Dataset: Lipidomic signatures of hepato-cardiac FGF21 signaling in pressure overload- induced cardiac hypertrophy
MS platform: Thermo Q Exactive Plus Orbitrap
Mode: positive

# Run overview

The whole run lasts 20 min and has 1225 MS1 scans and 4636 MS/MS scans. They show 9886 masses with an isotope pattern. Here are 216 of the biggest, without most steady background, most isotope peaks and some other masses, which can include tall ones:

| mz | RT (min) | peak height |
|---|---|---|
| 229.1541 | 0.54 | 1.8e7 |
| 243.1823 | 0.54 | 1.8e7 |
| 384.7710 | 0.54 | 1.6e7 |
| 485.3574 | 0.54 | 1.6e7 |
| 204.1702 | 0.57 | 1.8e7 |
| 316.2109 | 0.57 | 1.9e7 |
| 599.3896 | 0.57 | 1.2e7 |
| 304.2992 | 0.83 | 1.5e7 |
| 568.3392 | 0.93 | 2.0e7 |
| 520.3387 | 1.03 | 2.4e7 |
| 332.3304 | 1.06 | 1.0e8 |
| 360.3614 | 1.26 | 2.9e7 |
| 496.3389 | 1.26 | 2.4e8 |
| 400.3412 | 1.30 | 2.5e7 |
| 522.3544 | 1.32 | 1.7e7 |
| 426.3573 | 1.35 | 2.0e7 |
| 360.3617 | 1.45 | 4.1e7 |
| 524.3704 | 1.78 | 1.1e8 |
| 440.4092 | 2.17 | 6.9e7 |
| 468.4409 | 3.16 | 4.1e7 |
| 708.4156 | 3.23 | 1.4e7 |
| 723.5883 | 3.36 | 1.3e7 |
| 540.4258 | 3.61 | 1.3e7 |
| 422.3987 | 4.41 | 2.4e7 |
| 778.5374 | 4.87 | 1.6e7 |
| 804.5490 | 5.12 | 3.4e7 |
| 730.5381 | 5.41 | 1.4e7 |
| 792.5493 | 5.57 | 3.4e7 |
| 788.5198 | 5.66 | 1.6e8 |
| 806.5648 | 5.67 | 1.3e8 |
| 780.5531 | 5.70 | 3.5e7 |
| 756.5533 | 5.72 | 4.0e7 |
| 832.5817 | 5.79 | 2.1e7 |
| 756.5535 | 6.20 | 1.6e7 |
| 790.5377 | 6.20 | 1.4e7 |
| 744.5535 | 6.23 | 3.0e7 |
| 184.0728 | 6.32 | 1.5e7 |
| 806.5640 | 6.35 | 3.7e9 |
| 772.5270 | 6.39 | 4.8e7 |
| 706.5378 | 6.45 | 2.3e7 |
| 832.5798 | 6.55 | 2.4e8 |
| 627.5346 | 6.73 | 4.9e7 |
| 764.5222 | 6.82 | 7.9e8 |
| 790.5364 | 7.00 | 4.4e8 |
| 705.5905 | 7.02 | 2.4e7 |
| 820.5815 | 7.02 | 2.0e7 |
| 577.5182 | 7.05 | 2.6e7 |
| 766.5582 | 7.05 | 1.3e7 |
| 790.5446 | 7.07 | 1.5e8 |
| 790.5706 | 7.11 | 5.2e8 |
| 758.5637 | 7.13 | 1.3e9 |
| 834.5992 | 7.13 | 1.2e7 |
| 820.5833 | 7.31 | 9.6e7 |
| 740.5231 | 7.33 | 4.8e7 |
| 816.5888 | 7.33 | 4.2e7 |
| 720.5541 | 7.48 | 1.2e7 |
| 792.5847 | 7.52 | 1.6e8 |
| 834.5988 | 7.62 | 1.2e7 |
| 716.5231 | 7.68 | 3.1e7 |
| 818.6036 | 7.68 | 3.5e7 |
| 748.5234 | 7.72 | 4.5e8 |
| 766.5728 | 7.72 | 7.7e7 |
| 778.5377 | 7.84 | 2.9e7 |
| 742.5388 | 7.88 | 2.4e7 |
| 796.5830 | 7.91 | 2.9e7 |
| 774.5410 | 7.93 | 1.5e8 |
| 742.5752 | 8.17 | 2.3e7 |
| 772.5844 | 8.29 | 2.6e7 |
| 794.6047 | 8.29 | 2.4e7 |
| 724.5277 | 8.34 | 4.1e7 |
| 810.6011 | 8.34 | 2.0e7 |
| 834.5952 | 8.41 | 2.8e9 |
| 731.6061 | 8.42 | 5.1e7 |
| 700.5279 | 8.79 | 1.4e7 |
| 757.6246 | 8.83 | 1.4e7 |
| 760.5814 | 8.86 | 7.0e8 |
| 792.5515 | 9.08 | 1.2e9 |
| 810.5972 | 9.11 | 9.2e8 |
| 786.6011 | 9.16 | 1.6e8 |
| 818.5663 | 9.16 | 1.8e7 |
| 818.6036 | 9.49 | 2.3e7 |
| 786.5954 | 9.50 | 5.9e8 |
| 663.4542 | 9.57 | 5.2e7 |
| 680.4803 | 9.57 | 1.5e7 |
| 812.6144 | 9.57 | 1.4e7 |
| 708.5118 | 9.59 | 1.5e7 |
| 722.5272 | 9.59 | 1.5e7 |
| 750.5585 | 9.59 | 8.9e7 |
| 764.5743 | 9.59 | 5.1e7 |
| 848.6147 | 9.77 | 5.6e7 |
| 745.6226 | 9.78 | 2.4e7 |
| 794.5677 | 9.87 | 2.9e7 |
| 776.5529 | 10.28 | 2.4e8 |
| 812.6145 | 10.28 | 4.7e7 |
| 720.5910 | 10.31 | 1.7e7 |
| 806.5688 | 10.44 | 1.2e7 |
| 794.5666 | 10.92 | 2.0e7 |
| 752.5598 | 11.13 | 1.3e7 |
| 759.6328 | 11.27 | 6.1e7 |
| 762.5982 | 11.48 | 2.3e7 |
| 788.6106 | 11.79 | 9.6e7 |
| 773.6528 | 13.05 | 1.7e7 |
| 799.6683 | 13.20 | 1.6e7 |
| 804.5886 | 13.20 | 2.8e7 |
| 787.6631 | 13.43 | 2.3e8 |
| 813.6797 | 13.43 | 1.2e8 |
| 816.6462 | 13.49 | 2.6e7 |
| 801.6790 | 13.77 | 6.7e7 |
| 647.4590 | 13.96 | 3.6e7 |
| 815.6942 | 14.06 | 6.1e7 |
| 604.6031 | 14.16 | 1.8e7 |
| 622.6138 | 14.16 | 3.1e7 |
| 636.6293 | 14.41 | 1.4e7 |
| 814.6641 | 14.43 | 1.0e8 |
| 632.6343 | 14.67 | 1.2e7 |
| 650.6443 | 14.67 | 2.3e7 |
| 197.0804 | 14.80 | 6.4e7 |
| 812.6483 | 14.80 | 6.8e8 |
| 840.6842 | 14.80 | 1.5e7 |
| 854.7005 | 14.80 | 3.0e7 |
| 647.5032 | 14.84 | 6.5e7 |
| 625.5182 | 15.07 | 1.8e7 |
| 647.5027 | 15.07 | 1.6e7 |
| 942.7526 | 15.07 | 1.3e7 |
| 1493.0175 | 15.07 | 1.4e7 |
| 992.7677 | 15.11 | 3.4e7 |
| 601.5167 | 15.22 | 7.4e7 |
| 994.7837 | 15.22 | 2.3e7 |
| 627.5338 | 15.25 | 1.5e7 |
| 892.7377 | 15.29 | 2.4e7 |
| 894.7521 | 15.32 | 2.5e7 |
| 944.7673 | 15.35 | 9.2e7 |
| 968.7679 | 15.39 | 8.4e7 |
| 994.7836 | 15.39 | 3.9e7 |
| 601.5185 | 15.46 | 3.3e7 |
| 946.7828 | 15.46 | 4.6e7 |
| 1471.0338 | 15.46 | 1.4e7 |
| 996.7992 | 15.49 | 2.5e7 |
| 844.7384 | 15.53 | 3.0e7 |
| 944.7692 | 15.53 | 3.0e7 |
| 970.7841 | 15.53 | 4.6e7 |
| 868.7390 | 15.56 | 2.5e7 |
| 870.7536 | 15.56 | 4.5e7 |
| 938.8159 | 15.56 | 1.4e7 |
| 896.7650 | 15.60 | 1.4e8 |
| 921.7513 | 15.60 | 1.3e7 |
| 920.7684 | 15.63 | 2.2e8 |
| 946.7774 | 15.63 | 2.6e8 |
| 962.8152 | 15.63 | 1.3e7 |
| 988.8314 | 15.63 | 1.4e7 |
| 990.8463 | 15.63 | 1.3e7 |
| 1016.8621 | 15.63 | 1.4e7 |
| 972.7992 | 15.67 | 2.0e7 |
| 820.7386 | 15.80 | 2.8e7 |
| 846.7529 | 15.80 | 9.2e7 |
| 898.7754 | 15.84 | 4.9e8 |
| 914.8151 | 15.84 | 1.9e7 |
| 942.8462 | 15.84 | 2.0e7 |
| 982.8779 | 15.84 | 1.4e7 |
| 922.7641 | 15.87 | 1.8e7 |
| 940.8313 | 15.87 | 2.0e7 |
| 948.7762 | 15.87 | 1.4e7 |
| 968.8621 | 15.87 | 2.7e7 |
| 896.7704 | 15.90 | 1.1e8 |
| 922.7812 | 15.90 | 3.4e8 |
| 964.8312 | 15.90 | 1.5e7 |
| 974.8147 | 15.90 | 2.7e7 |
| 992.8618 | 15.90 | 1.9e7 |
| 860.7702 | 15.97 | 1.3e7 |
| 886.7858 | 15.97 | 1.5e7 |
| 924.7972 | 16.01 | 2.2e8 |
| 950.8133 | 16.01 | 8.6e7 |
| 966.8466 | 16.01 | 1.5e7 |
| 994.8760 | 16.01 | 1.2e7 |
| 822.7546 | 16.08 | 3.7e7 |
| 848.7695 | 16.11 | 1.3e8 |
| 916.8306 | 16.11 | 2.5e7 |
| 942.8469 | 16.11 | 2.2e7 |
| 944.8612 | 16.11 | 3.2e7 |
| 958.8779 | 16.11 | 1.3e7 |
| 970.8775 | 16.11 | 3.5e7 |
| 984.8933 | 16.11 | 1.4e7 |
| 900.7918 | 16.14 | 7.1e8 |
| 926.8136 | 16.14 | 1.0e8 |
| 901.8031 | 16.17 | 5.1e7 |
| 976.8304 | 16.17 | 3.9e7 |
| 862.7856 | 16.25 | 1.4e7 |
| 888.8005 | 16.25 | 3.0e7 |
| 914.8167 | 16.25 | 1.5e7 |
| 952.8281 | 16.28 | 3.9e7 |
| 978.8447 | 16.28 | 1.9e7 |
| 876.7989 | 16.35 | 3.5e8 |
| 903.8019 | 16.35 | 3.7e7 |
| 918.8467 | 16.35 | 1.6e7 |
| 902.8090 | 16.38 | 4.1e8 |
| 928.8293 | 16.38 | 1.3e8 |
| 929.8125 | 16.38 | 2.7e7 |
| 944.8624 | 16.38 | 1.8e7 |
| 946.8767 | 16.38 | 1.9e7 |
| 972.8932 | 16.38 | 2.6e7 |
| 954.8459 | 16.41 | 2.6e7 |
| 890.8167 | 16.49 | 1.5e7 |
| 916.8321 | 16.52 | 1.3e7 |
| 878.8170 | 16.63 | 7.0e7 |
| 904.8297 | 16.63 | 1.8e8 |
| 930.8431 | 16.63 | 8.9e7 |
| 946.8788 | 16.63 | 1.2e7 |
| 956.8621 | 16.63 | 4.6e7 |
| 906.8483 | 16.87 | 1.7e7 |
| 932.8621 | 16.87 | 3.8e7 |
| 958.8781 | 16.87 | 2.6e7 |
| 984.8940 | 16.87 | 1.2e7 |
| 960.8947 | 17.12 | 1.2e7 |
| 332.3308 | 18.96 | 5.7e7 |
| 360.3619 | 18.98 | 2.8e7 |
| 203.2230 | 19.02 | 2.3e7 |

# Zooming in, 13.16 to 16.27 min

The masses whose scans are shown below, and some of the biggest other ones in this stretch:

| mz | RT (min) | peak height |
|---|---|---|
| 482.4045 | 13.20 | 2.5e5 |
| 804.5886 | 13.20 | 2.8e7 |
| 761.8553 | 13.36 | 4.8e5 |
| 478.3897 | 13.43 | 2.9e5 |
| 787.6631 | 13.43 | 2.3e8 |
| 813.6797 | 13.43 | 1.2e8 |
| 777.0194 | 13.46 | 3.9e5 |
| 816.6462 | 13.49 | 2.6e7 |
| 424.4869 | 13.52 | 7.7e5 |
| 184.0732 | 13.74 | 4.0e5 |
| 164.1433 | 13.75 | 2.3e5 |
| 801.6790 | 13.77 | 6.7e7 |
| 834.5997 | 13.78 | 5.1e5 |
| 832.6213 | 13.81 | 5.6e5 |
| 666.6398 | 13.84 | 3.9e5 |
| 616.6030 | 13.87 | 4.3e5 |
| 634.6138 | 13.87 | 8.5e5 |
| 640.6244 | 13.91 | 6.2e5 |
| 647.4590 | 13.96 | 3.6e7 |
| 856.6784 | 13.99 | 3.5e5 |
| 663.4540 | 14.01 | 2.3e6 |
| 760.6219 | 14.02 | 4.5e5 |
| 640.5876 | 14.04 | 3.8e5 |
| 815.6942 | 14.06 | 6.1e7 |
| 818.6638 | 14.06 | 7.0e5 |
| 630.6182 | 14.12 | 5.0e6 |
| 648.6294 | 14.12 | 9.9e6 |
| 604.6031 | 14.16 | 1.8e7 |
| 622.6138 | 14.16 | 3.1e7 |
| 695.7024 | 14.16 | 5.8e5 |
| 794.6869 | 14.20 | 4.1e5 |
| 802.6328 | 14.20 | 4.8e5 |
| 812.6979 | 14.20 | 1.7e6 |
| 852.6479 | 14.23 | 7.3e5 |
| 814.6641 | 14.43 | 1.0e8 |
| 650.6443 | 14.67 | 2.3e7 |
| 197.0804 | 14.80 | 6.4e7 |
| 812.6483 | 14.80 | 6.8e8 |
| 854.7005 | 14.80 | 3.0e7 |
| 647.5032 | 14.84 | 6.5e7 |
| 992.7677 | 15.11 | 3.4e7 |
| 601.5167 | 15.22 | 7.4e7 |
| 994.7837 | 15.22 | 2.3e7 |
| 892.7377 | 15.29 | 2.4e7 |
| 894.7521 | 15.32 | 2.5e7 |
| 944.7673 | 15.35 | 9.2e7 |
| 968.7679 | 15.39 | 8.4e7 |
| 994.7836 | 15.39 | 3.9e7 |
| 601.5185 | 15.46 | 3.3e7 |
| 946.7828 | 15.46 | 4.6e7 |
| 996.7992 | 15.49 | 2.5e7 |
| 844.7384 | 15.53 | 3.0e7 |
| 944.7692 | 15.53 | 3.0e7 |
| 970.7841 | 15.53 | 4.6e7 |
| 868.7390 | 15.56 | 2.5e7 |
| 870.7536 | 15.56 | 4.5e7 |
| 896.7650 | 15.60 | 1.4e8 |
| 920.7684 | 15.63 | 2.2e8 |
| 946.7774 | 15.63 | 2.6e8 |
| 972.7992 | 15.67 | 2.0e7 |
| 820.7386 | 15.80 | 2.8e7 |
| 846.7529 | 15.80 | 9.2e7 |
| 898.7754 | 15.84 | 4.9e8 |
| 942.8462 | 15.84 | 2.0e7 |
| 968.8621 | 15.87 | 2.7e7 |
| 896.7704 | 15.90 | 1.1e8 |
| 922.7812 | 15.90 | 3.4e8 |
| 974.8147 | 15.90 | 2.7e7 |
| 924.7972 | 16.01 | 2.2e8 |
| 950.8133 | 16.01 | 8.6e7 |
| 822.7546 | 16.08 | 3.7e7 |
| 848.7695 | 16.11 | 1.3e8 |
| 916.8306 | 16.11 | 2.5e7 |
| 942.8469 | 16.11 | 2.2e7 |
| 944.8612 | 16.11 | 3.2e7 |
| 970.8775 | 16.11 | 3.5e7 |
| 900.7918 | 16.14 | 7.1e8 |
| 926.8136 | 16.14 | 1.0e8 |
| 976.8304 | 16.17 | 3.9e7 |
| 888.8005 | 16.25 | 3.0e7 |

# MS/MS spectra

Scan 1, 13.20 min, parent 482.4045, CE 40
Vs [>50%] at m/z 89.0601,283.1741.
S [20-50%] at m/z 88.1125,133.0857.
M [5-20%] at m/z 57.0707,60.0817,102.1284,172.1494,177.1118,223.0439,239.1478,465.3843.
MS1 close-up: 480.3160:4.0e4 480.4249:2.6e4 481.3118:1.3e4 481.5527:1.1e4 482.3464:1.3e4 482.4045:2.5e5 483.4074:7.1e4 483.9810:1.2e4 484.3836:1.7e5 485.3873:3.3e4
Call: The ion is C25H56NO7+. Class: Organooxygen compounds.
Peaks:
  57.0707: C4H9+

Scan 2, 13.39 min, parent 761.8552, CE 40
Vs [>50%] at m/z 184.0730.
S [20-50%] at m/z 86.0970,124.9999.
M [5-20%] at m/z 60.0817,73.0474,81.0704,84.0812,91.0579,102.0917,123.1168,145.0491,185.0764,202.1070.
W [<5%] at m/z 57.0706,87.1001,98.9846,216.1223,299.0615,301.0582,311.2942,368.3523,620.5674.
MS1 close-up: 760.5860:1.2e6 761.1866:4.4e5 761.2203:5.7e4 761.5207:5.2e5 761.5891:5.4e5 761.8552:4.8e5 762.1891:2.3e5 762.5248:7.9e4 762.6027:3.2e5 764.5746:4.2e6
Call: Small ions: 123.1168 C9H15+, 86.0970 C5H12N+, 84.0812 C5H10N+, 81.0704 C6H9+, 60.0817 C3H10N+. The spectrum may be mixed.

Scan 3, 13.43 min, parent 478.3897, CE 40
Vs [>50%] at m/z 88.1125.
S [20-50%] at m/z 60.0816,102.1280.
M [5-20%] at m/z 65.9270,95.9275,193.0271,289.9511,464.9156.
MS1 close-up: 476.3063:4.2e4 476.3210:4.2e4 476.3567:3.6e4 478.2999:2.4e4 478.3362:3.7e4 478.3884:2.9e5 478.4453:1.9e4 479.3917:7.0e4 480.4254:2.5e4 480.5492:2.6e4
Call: Tentative formulas, best first: C29H52NO4+, score 0.60. Assuming C29H52NO4+: assigned ions: 102.1280 C6H16N+, 88.1125 C5H14N+, 60.0816 C3H10N+.

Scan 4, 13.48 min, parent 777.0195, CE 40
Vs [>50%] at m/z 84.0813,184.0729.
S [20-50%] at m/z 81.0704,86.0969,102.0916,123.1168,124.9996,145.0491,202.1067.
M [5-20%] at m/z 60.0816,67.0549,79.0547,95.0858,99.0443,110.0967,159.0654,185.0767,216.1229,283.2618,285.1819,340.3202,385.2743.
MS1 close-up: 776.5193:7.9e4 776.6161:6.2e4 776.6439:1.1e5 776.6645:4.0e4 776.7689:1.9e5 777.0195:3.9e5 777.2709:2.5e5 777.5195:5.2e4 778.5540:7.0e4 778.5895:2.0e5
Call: Small ions: 123.1168 C9H15+, 110.0967 C7H12N+, 95.0858 C7H11+, 86.0969 C5H12N+, 84.0813 C5H10N+, 81.0704 C6H9+, 79.0547 C6H7+, 67.0549 C5H7+, 60.0816 C3H10N+. Commonly read as 84.0813 (lysine or pipecolate immonium), though other structures fit. The spectrum may be mixed.

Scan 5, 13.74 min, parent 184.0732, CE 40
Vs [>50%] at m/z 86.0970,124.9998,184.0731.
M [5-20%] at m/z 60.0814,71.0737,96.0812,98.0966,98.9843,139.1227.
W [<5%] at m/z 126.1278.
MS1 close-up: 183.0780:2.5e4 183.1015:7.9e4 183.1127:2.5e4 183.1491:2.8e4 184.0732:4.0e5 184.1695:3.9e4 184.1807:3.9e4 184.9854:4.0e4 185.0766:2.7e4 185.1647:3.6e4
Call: The ion is C5H15NO4P+.
Peaks:
  60.0814: C3H10N+
  86.0970: C5H12N+ (loss of H3PO4)
  98.9843: H4O4P+ (loss of C5H11N)
  124.9998: C2H6O4P+ (loss of C3H9N)
  184.0731: precursor

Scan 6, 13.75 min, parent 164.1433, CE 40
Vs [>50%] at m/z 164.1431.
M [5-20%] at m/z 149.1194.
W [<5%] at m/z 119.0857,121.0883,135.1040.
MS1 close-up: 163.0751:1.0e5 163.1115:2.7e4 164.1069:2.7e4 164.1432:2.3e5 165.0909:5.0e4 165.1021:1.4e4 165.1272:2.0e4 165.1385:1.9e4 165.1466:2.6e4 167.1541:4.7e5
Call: C11H18N+; most likely C11H17N as [M+H]+. No structure assigned.
Peaks:
  119.0857: C9H11+ (loss of C2H7N)
  121.0883: C8H11N+•
  135.1040: C9H13N+•
  149.1194: C10H15N+•
  164.1431: precursor

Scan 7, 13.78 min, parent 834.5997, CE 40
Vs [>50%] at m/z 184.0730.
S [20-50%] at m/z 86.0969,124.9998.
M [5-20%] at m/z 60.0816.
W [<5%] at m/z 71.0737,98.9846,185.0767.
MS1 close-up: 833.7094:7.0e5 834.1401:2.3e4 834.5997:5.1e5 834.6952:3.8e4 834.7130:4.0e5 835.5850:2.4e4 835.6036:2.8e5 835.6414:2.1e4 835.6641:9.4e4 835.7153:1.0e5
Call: PC 40:6, C48H84NO8P, [M+H]+; phosphatidylcholine by its class-specific fragments.
Peaks:
  60.0816: C3H10N+
  86.0969: C5H12N+
  124.9998: C2H6O4P+
  184.0730: C5H15NO4P+

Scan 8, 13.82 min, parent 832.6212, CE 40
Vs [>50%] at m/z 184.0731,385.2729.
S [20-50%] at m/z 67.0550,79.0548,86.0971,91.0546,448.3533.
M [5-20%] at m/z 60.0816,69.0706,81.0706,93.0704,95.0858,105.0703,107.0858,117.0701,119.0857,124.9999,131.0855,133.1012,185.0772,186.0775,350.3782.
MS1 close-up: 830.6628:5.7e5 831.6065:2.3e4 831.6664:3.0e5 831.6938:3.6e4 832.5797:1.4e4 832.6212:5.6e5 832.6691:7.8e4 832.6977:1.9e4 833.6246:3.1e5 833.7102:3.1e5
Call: The ion is C49H87NO7P+. Class: Glycerophospholipids.
Peaks:
  60.0816: C3H10N+
  67.0550: C5H7+
  69.0706: C5H9+
  79.0548: C6H7+
  81.0706: C6H9+
  86.0971: C5H12N+
  91.0546: C7H7+
  93.0704: C7H9+
  95.0858: C7H11+
  105.0703: C8H9+
  107.0858: C8H11+
  117.0701: C9H9+
  119.0857: C9H11+
  124.9999: C2H6O4P+
  131.0855: C10H11+
  133.1012: C10H13+
  184.0731: C5H15NO4P+
  350.3782: C24H48N+
  448.3533: C28H48O4+•

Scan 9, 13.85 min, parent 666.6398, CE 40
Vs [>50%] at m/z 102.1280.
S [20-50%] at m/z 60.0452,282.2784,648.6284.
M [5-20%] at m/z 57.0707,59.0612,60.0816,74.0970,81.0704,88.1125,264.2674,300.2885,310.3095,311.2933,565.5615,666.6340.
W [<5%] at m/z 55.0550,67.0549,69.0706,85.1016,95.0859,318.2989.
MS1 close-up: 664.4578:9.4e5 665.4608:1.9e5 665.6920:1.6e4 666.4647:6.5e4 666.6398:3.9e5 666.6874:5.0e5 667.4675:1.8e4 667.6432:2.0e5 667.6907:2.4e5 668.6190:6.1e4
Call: C42H84NO4+; most likely C42H83NO4 as [M+H]+. No structure assigned. Class: Sphingolipids.
Peaks:
  55.0550: C4H7+
  57.0707: C4H9+
  60.0452: C2H6NO+
  60.0816: C3H10N+
  67.0549: C5H7+
  69.0706: C5H9+
  74.0970: C4H12N+
  81.0704: C6H9+
  88.1125: C5H14N+
  95.0859: C7H11+
  102.1280: C6H16N+
  282.2784: C18H36NO+
  310.3095: C20H40NO+
  648.6284: C42H82NO3+ (loss of H2O)
  666.6340: precursor

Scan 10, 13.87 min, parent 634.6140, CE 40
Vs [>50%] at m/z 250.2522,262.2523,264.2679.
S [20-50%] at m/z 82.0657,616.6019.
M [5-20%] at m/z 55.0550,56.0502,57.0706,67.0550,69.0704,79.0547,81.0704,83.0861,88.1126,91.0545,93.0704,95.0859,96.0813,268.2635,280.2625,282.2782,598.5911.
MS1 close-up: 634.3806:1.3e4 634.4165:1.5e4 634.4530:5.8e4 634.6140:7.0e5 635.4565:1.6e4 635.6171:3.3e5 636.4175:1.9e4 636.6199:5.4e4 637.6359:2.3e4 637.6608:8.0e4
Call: Cer 41:2;O2, C41H79NO3, [M+H]+; ceramide by its class-specific fragments. Sum composition; the individual chains are not resolved.
Peaks:
  55.0550: C4H7+
  56.0502: C3H6N+
  57.0706: C4H9+
  67.0550: C5H7+
  69.0704: C5H9+
  79.0547: C6H7+
  81.0704: C6H9+
  82.0657: C5H8N+
  83.0861: C6H11+
  88.1126: C5H14N+
  91.0545: C7H7+
  93.0704: C7H9+
  95.0859: C7H11+
  96.0813: C6H10N+
  250.2522: C17H32N+
  262.2523: C18H32N+
  264.2679: C18H34N+
  268.2635: C17H34NO+
  282.2782: C18H36NO+
  598.5911: C41H76NO+ (loss of 2 H2O)
  616.6019: C41H78NO2+ (loss of H2O)

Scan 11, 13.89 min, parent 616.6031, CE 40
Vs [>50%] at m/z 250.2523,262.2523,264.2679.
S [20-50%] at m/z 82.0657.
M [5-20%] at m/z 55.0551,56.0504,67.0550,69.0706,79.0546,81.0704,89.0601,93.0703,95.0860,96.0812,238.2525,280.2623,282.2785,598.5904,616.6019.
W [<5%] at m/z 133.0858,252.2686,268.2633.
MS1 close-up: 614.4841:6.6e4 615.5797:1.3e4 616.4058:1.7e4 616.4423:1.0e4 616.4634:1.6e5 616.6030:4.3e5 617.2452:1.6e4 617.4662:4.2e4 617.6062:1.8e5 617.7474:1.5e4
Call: Appears at about the same time as scan 10, and the two masses fit one molecule, C41H79NO3, as [M+H]+ there and [M+H-H2O]+ here. The ion is then C41H78NO2+.
Peaks:
  55.0551: C4H7+
  56.0504: C3H6N+
  67.0550: C5H7+
  69.0706: C5H9+
  79.0546: C6H7+
  81.0704: C6H9+
  82.0657: C5H8N+
  93.0703: C7H9+
  95.0860: C7H11+
  96.0812: C6H10N+
  238.2525: C16H32N+
  250.2523: C17H32N+
  252.2686: C17H34N+
  262.2523: C18H32N+
  264.2679: C18H34N+
  268.2633: C17H34NO+
  282.2785: C18H36NO+
  598.5904: C41H76NO+ (loss of H2O)
  616.6019: precursor

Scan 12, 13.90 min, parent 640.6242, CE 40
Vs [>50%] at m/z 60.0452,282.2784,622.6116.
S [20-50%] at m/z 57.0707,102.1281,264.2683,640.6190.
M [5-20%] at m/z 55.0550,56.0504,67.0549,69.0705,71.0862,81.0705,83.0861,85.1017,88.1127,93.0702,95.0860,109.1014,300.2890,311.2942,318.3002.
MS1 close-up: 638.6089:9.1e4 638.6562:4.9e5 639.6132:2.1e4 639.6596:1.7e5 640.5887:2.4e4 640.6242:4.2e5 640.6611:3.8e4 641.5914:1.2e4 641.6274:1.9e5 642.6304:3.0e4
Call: C40H82NO4+; most likely C40H81NO4 as [M+H]+. No structure assigned.
Peaks:
  55.0550: C4H7+
  56.0504: C3H6N+
  57.0707: C4H9+
  60.0452: C2H6NO+
  67.0549: C5H7+
  69.0705: C5H9+
  71.0862: C5H11+
  81.0705: C6H9+
  83.0861: C6H11+
  85.1017: C6H13+
  88.1127: C5H14N+
  93.0702: C7H9+
  95.0860: C7H11+
  102.1281: C6H16N+
  109.1014: C8H13+
  264.2683: C18H34N+
  282.2784: C18H36NO+
  300.2890: C18H38NO2+
  311.2942: C20H39O2+
  318.3002: C18H40NO3+
  622.6116: C40H80NO3+ (loss of H2O)
  640.6190: precursor

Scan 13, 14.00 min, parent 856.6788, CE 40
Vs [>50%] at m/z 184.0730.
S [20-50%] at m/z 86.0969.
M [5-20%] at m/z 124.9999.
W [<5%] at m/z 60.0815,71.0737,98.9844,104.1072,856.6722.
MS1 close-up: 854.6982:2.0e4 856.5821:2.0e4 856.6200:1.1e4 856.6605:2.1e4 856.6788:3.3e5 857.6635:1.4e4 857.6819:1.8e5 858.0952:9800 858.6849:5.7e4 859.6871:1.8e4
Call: The ion is C49H95NO8P+. Class: Glycerophospholipids.
Peaks:
  60.0815: C3H10N+
  86.0969: C5H12N+
  124.9999: C2H6O4P+
  184.0730: C5H15NO4P+
  856.6722: precursor

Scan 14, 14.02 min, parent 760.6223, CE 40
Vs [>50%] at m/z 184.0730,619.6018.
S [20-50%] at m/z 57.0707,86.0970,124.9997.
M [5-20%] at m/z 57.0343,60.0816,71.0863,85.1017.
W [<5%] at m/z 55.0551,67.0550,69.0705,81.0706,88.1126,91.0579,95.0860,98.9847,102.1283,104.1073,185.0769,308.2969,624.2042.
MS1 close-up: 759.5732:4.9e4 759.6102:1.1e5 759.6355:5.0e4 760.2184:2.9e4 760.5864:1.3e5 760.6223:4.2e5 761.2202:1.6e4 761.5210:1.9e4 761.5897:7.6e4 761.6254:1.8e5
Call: The ion is C43H87NO7P+. Class: Glycerophospholipids.
Peaks:
  55.0551: C4H7+
  57.0343: C3H5O+
  57.0707: C4H9+
  60.0816: C3H10N+
  71.0863: C5H11+
  81.0706: C6H9+
  85.1017: C6H13+
  86.0970: C5H12N+
  98.9847: H4O4P+
  104.1073: C5H14NO+
  124.9997: C2H6O4P+
  184.0730: C5H15NO4P+
  619.6018: C41H79O3+

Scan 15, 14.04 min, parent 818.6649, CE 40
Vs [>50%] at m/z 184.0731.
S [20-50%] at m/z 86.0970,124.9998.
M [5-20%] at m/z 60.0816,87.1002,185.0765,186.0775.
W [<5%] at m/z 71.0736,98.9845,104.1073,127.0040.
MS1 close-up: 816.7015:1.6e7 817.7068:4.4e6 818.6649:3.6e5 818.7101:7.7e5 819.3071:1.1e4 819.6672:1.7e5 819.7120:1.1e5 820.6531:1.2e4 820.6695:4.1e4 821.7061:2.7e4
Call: C46H93NO8P+; most likely C46H92NO8P as [M+H]+. No structure assigned.
Peaks:
  60.0816: C3H10N+
  86.0970: C5H12N+
  98.9845: H4O4P+
  124.9998: C2H6O4P+
  184.0731: C5H15NO4P+

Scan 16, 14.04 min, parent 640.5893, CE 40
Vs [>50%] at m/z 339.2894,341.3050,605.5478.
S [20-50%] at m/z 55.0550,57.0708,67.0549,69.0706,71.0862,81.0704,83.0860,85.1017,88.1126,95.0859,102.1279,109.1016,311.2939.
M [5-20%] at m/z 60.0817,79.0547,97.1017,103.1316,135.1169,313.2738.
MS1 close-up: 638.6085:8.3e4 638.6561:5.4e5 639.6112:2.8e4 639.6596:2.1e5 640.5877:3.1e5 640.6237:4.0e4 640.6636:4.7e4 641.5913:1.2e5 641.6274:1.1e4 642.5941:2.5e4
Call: The ion is C39H78NO5+. Class: Glycerolipids.
Peaks:
  55.0550: C4H7+
  57.0708: C4H9+
  67.0549: C5H7+
  69.0706: C5H9+
  71.0862: C5H11+
  79.0547: C6H7+
  81.0704: C6H9+
  83.0860: C6H11+
  85.1017: C6H13+
  95.0859: C7H11+
  97.1017: C7H13+
  109.1016: C8H13+
  135.1169: C10H15+
  311.2939: C20H39O2+
  313.2738: C19H37O3+
  339.2894: C21H39O3+
  341.3050: C21H41O3+

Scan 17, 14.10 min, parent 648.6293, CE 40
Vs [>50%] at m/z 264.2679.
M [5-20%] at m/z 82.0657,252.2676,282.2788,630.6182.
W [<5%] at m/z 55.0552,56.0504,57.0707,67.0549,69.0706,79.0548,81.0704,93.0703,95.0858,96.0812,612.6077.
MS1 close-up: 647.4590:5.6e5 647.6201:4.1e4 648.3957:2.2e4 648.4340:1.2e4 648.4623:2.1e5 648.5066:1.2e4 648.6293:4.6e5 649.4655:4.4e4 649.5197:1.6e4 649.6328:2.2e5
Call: Lipid: Cer 18:1;O2/24:1 (C42H81NO3, [M+H]+).
Peaks:
  57.0707: C4H9+
  67.0549: C5H7+
  82.0657: C5H8N+
  96.0812: C6H10N+
  264.2679: C18H34N+
  282.2788: C18H36NO+
  630.6182: C42H80NO2+ (loss of H2O)

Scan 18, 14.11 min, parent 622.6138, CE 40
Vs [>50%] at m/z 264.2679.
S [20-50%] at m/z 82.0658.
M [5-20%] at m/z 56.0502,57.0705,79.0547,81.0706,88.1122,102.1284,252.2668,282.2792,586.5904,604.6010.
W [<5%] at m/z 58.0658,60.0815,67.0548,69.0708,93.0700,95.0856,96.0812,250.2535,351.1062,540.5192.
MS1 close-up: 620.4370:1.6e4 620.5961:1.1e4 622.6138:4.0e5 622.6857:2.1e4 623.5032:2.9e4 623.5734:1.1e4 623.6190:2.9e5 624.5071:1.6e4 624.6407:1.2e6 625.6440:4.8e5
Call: Lipid: Cer 18:1;O2/22:0 (C40H79NO3, [M+H]+).
Peaks:
  56.0502: C3H6N+
  57.0705: C4H9+
  79.0547: C6H7+
  81.0706: C6H9+
  82.0658: C5H8N+
  88.1122: C5H14N+
  93.0700: C7H9+
  96.0812: C6H10N+
  102.1284: C6H16N+
  250.2535: C17H32N+
  264.2679: C18H34N+
  282.2792: C18H36NO+
  586.5904: C40H76NO+ (loss of 2 H2O)
  604.6010: C40H78NO2+ (loss of H2O)

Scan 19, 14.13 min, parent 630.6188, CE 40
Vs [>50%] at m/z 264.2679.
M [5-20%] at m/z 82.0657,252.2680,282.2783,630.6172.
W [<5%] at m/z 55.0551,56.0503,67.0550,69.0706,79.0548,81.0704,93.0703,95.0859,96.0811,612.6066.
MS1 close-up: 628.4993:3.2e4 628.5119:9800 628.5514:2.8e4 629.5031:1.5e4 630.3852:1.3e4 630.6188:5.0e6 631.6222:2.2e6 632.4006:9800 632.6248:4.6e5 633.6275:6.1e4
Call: Elutes with scan 17, and the two masses fit one molecule, C42H81NO3, as [M+H]+ there and [M+H-H2O]+ here. That would make the ion C42H80NO2+.
Peaks:
  67.0550: C5H7+
  82.0657: C5H8N+
  252.2680: C17H34N+
  264.2679: C18H34N+
  282.2783: C18H36NO+
  630.6172: precursor

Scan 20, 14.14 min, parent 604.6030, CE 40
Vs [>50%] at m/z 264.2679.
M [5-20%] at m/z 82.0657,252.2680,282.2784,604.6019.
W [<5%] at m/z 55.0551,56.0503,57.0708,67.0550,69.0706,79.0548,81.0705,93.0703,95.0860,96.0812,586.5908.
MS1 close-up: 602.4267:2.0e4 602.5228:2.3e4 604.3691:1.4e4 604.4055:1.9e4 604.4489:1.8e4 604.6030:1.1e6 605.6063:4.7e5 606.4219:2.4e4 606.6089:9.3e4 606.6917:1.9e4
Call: Elutes with scan 18, and the two masses fit one molecule, C40H79NO3, as [M+H]+ there and [M+H-H2O]+ here. So this ion is probably C40H78NO2+.
Peaks:
  82.0657: C5H8N+
  252.2680: C17H34N+
  264.2679: C18H34N+
  282.2784: C18H36NO+
  604.6019: precursor

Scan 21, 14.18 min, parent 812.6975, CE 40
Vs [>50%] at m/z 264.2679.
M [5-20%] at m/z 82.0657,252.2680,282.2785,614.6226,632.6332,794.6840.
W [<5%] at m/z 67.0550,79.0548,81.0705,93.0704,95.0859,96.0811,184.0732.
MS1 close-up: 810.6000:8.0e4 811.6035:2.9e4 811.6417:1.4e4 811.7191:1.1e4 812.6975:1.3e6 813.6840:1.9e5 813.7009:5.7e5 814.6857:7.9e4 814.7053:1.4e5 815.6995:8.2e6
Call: hexosylceramide; HexCer 18:1;O2/24:0; C48H93NO8; [M+H]+. Double-bond positions are not determined.
Peaks:
  67.0550: C5H7+
  82.0657: C5H8N+
  252.2680: C17H34N+
  264.2679: C18H34N+
  282.2785: C18H36NO+
  614.6226: C42H80NO+
  632.6332: C42H82NO2+
  794.6840: C48H92NO7+ (loss of H2O)

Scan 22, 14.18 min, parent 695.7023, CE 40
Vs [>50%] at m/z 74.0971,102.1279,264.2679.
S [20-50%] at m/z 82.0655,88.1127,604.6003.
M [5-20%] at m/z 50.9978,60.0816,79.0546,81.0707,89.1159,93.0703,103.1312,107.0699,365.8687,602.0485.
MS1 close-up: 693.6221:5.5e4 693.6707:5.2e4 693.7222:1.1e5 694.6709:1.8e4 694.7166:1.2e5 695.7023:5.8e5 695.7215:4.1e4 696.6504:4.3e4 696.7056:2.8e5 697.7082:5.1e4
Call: Best formula C44H90N2O3 as [M+H]+; not identified further.
Peaks:
  60.0816: C3H10N+
  74.0971: C4H12N+
  79.0546: C6H7+
  81.0707: C6H9+
  82.0655: C5H8N+
  88.1127: C5H14N+
  93.0703: C7H9+
  102.1279: C6H16N+
  107.0699: C4H11O3+
  264.2679: C18H34N+

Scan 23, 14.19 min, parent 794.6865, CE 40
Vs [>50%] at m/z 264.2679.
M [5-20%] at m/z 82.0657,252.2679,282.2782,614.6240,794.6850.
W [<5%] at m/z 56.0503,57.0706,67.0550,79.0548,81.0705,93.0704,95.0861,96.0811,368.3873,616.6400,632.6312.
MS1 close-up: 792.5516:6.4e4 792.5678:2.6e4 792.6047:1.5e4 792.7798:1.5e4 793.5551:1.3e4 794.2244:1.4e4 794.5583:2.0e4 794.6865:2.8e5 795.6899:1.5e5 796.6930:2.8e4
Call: Appears at about the same time as scan 21, and together they fit one molecule, C48H93NO8, as [M+H]+ there and [M+H-H2O]+ here. That would make the ion C48H92NO7+.
Peaks:
  67.0550: C5H7+
  82.0657: C5H8N+
  252.2679: C17H34N+
  264.2679: C18H34N+
  282.2782: C18H36NO+
  614.6240: C42H80NO+
  794.6850: precursor

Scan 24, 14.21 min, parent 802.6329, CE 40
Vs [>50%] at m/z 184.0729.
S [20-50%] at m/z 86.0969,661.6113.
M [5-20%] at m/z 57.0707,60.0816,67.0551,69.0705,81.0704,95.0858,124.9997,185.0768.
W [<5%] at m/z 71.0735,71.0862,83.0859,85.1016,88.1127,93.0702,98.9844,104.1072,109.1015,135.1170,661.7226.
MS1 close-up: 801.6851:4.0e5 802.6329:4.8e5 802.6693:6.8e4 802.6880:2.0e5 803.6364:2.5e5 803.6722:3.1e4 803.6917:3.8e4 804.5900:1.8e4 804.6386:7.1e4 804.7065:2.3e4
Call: The ion is C45H89NO8P+. Class: Glycerophospholipids.
Peaks:
  57.0707: C4H9+
  60.0816: C3H10N+
  67.0551: C5H7+
  69.0705: C5H9+
  81.0704: C6H9+
  83.0859: C6H11+
  86.0969: C5H12N+
  95.0858: C7H11+
  98.9844: H4O4P+
  124.9997: C2H6O4P+
  184.0729: C5H15NO4P+
  661.6113: C43H81O4+

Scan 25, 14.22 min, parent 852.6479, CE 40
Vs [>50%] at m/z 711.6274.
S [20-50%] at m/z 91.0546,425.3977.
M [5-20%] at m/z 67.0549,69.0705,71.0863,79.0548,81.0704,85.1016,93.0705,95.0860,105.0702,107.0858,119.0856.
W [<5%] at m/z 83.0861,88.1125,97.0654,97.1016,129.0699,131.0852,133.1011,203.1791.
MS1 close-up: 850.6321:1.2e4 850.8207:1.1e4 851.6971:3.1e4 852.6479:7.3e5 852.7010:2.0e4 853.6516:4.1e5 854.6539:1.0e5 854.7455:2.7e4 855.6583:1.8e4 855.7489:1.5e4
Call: PE 44:4, C49H90NO8P, [M+H]+; phosphatidylethanolamine by its class-specific fragments.
Peaks:
  67.0549: C5H7+
  69.0705: C5H9+
  71.0863: C5H11+
  79.0548: C6H7+
  81.0704: C6H9+
  85.1016: C6H13+
  88.1125: C5H14N+
  91.0546: C7H7+
  93.0705: C7H9+
  95.0860: C7H11+
  105.0702: C8H9+
  107.0858: C8H11+
  119.0856: C9H11+
  131.0852: C10H11+
  133.1011: C10H13+
  203.1791: C15H23+
  425.3977: C27H53O3+
  711.6274: C47H83O4+

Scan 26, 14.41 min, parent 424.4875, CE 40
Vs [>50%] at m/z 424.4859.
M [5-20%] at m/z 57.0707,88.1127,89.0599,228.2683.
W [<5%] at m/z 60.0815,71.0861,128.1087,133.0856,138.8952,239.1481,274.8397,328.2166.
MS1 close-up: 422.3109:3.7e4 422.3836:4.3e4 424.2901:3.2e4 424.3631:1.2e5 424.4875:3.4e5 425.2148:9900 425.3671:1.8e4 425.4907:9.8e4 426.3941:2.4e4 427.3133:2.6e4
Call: The ion is C29H62N+. Class: Organonitrogen compounds. A better scan would help confirm this.
Peaks:
  57.0707: C4H9+
  60.0815: C3H10N+
  71.0861: C5H11+
  88.1127: C5H14N+
  228.2683: C15H34N+
  424.4859: precursor
Chance of each structure:
  N-methyl-N-tetradecyltetradecan-1-amine, CCCCCCCCCCCCCCN(C)CCCCCCCCCCCCCC as [M+H]+: 9%
  butyl-didodecyl-methylazanium, CCCCCCCCCCCC[N+](C)(CCCC)CCCCCCCCCCCC as [M]+: 6%
  CCCCCCCCCCCCCC[N+](C)(CCCC)CCCCCCCCCC as [M]+ (in silico): 4%
  dimethyl-tetradecyl-tridecylazanium, CCCCCCCCCCCCCC[N+](C)(C)CCCCCCCCCCCCC as [M]+: 4%
  none of these: 77%

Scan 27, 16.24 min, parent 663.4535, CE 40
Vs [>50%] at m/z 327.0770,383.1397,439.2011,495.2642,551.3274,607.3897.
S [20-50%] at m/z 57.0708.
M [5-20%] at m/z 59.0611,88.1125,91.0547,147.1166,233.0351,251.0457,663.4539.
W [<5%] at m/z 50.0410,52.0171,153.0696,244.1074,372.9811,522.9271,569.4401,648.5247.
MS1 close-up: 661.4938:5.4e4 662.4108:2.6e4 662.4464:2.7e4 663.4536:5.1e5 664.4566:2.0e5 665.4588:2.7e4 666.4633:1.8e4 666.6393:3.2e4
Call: Small ions: 147.1166 C11H15+, 91.0547 C7H7+, 88.1125 C5H14N+, 59.0611 C2H7N2+, 57.0708 C4H9+.

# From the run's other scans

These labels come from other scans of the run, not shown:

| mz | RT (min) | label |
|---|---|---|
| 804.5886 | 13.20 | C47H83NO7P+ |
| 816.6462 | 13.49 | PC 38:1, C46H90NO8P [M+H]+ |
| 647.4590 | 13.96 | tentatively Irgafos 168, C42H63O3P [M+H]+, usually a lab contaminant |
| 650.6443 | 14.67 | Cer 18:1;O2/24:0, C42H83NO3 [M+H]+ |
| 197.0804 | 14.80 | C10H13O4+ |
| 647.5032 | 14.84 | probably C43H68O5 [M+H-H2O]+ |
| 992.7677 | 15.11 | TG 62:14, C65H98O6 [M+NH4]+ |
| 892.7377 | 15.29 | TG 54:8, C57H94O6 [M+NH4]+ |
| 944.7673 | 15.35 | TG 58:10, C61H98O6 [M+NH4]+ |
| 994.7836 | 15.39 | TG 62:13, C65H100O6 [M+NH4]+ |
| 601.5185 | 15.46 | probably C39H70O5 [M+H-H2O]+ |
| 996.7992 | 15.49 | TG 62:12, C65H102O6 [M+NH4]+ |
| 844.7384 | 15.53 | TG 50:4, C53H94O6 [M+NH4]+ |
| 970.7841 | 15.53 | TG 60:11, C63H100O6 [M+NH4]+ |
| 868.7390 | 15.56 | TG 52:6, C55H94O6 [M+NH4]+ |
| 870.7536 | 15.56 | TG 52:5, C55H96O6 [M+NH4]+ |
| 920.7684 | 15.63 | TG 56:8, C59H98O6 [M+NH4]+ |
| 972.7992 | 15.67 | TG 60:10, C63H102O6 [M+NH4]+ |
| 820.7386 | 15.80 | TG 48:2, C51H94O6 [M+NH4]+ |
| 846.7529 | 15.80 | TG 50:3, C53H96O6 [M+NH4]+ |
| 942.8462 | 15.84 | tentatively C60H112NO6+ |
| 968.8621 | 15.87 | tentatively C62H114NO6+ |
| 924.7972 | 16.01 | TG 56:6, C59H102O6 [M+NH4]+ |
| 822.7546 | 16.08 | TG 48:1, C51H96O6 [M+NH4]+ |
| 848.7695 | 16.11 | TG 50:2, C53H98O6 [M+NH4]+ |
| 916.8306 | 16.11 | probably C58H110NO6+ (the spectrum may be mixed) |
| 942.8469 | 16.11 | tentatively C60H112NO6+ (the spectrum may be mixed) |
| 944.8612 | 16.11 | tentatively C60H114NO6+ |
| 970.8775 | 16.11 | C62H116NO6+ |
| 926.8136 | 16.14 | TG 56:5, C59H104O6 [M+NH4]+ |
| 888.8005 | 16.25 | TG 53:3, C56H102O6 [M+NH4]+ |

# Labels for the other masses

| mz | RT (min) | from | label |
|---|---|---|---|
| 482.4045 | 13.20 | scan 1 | C25H56NO7+ |
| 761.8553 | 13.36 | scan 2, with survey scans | probably an isotope peak of 761.1863 |
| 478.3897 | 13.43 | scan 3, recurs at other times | unassigned (perhaps background, or a peak's tail) |
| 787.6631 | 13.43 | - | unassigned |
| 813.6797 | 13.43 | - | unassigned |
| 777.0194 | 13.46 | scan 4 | unassigned |
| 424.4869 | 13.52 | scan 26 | probably C29H62N+ |
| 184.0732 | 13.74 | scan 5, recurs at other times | C5H15NO4P+ (perhaps background, or a peak's tail) |
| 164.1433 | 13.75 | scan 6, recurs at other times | probably C11H17N [M+H]+ (perhaps background, or a peak's tail) |
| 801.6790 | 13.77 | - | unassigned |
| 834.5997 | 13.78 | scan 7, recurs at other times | PC 40:6, C48H84NO8P [M+H]+ (perhaps background, or a peak's tail) |
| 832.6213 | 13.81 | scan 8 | C49H87NO7P+ |
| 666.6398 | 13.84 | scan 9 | probably C42H83NO4 [M+H]+ |
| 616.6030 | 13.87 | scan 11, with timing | probably [M+H-H2O]+ of the molecule that gives 634.6138 (Cer 41:2;O2) |
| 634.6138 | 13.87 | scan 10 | Cer 41:2;O2, C41H79NO3 [M+H]+ |
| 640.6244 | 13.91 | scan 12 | probably C40H81NO4 [M+H]+ |
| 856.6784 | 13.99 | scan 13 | C49H95NO8P+ |
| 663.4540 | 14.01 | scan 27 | unassigned |
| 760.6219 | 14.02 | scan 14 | C43H87NO7P+ |
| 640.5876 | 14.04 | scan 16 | C39H78NO5+ |
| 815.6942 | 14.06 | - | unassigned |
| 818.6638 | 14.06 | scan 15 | probably C46H92NO8P [M+H]+ |
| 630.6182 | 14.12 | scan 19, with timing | probably [M+H-H2O]+ of the molecule that gives 648.6294 (Cer 18:1;O2/24:1) |
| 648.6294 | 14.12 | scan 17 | Cer 18:1;O2/24:1, C42H81NO3 [M+H]+ |
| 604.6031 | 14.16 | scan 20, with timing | probably [M+H-H2O]+ of the molecule that gives 622.6138 (Cer 18:1;O2/22:0) |
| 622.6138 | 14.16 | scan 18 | Cer 18:1;O2/22:0, C40H79NO3 [M+H]+ |
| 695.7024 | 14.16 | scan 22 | probably C44H90N2O3 [M+H]+ |
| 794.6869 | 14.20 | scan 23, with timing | probably [M+H-H2O]+ of the molecule that gives 812.6979 (HexCer 18:1;O2/24:0) |
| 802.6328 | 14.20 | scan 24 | C45H89NO8P+ |
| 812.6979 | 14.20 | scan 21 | HexCer 18:1;O2/24:0, C48H93NO8 [M+H]+ |
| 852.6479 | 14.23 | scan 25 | PE 44:4, C49H90NO8P [M+H]+ |
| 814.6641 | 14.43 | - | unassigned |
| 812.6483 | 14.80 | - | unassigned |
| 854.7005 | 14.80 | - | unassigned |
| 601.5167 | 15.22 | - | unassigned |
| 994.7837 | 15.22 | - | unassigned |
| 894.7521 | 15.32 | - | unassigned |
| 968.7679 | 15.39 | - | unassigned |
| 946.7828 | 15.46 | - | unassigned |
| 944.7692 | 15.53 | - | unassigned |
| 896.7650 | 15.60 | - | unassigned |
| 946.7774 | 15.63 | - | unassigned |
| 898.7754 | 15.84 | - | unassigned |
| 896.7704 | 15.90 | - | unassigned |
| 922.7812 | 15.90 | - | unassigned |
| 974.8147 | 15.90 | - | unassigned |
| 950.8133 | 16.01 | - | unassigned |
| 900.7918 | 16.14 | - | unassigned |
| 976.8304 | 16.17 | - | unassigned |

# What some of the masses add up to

- At 13.87 min, 2 masses probably come from one molecule, Cer 41:2;O2 (C41H79NO3): 634.6138 [M+H]+ and 616.6030 [M+H-H2O]+.
- At 14.12 min, 2 masses probably come from one molecule, Cer 18:1;O2/24:1 (C42H81NO3): 648.6294 [M+H]+ and 630.6182 [M+H-H2O]+.
- At 14.16 min, 2 masses probably come from one molecule, Cer 18:1;O2/22:0 (C40H79NO3): 622.6138 [M+H]+ and 604.6031 [M+H-H2O]+.
- At 14.20 min, 2 masses probably come from one molecule, HexCer 18:1;O2/24:0 (C48H93NO8): 812.6979 [M+H]+ and 794.6869 [M+H-H2O]+.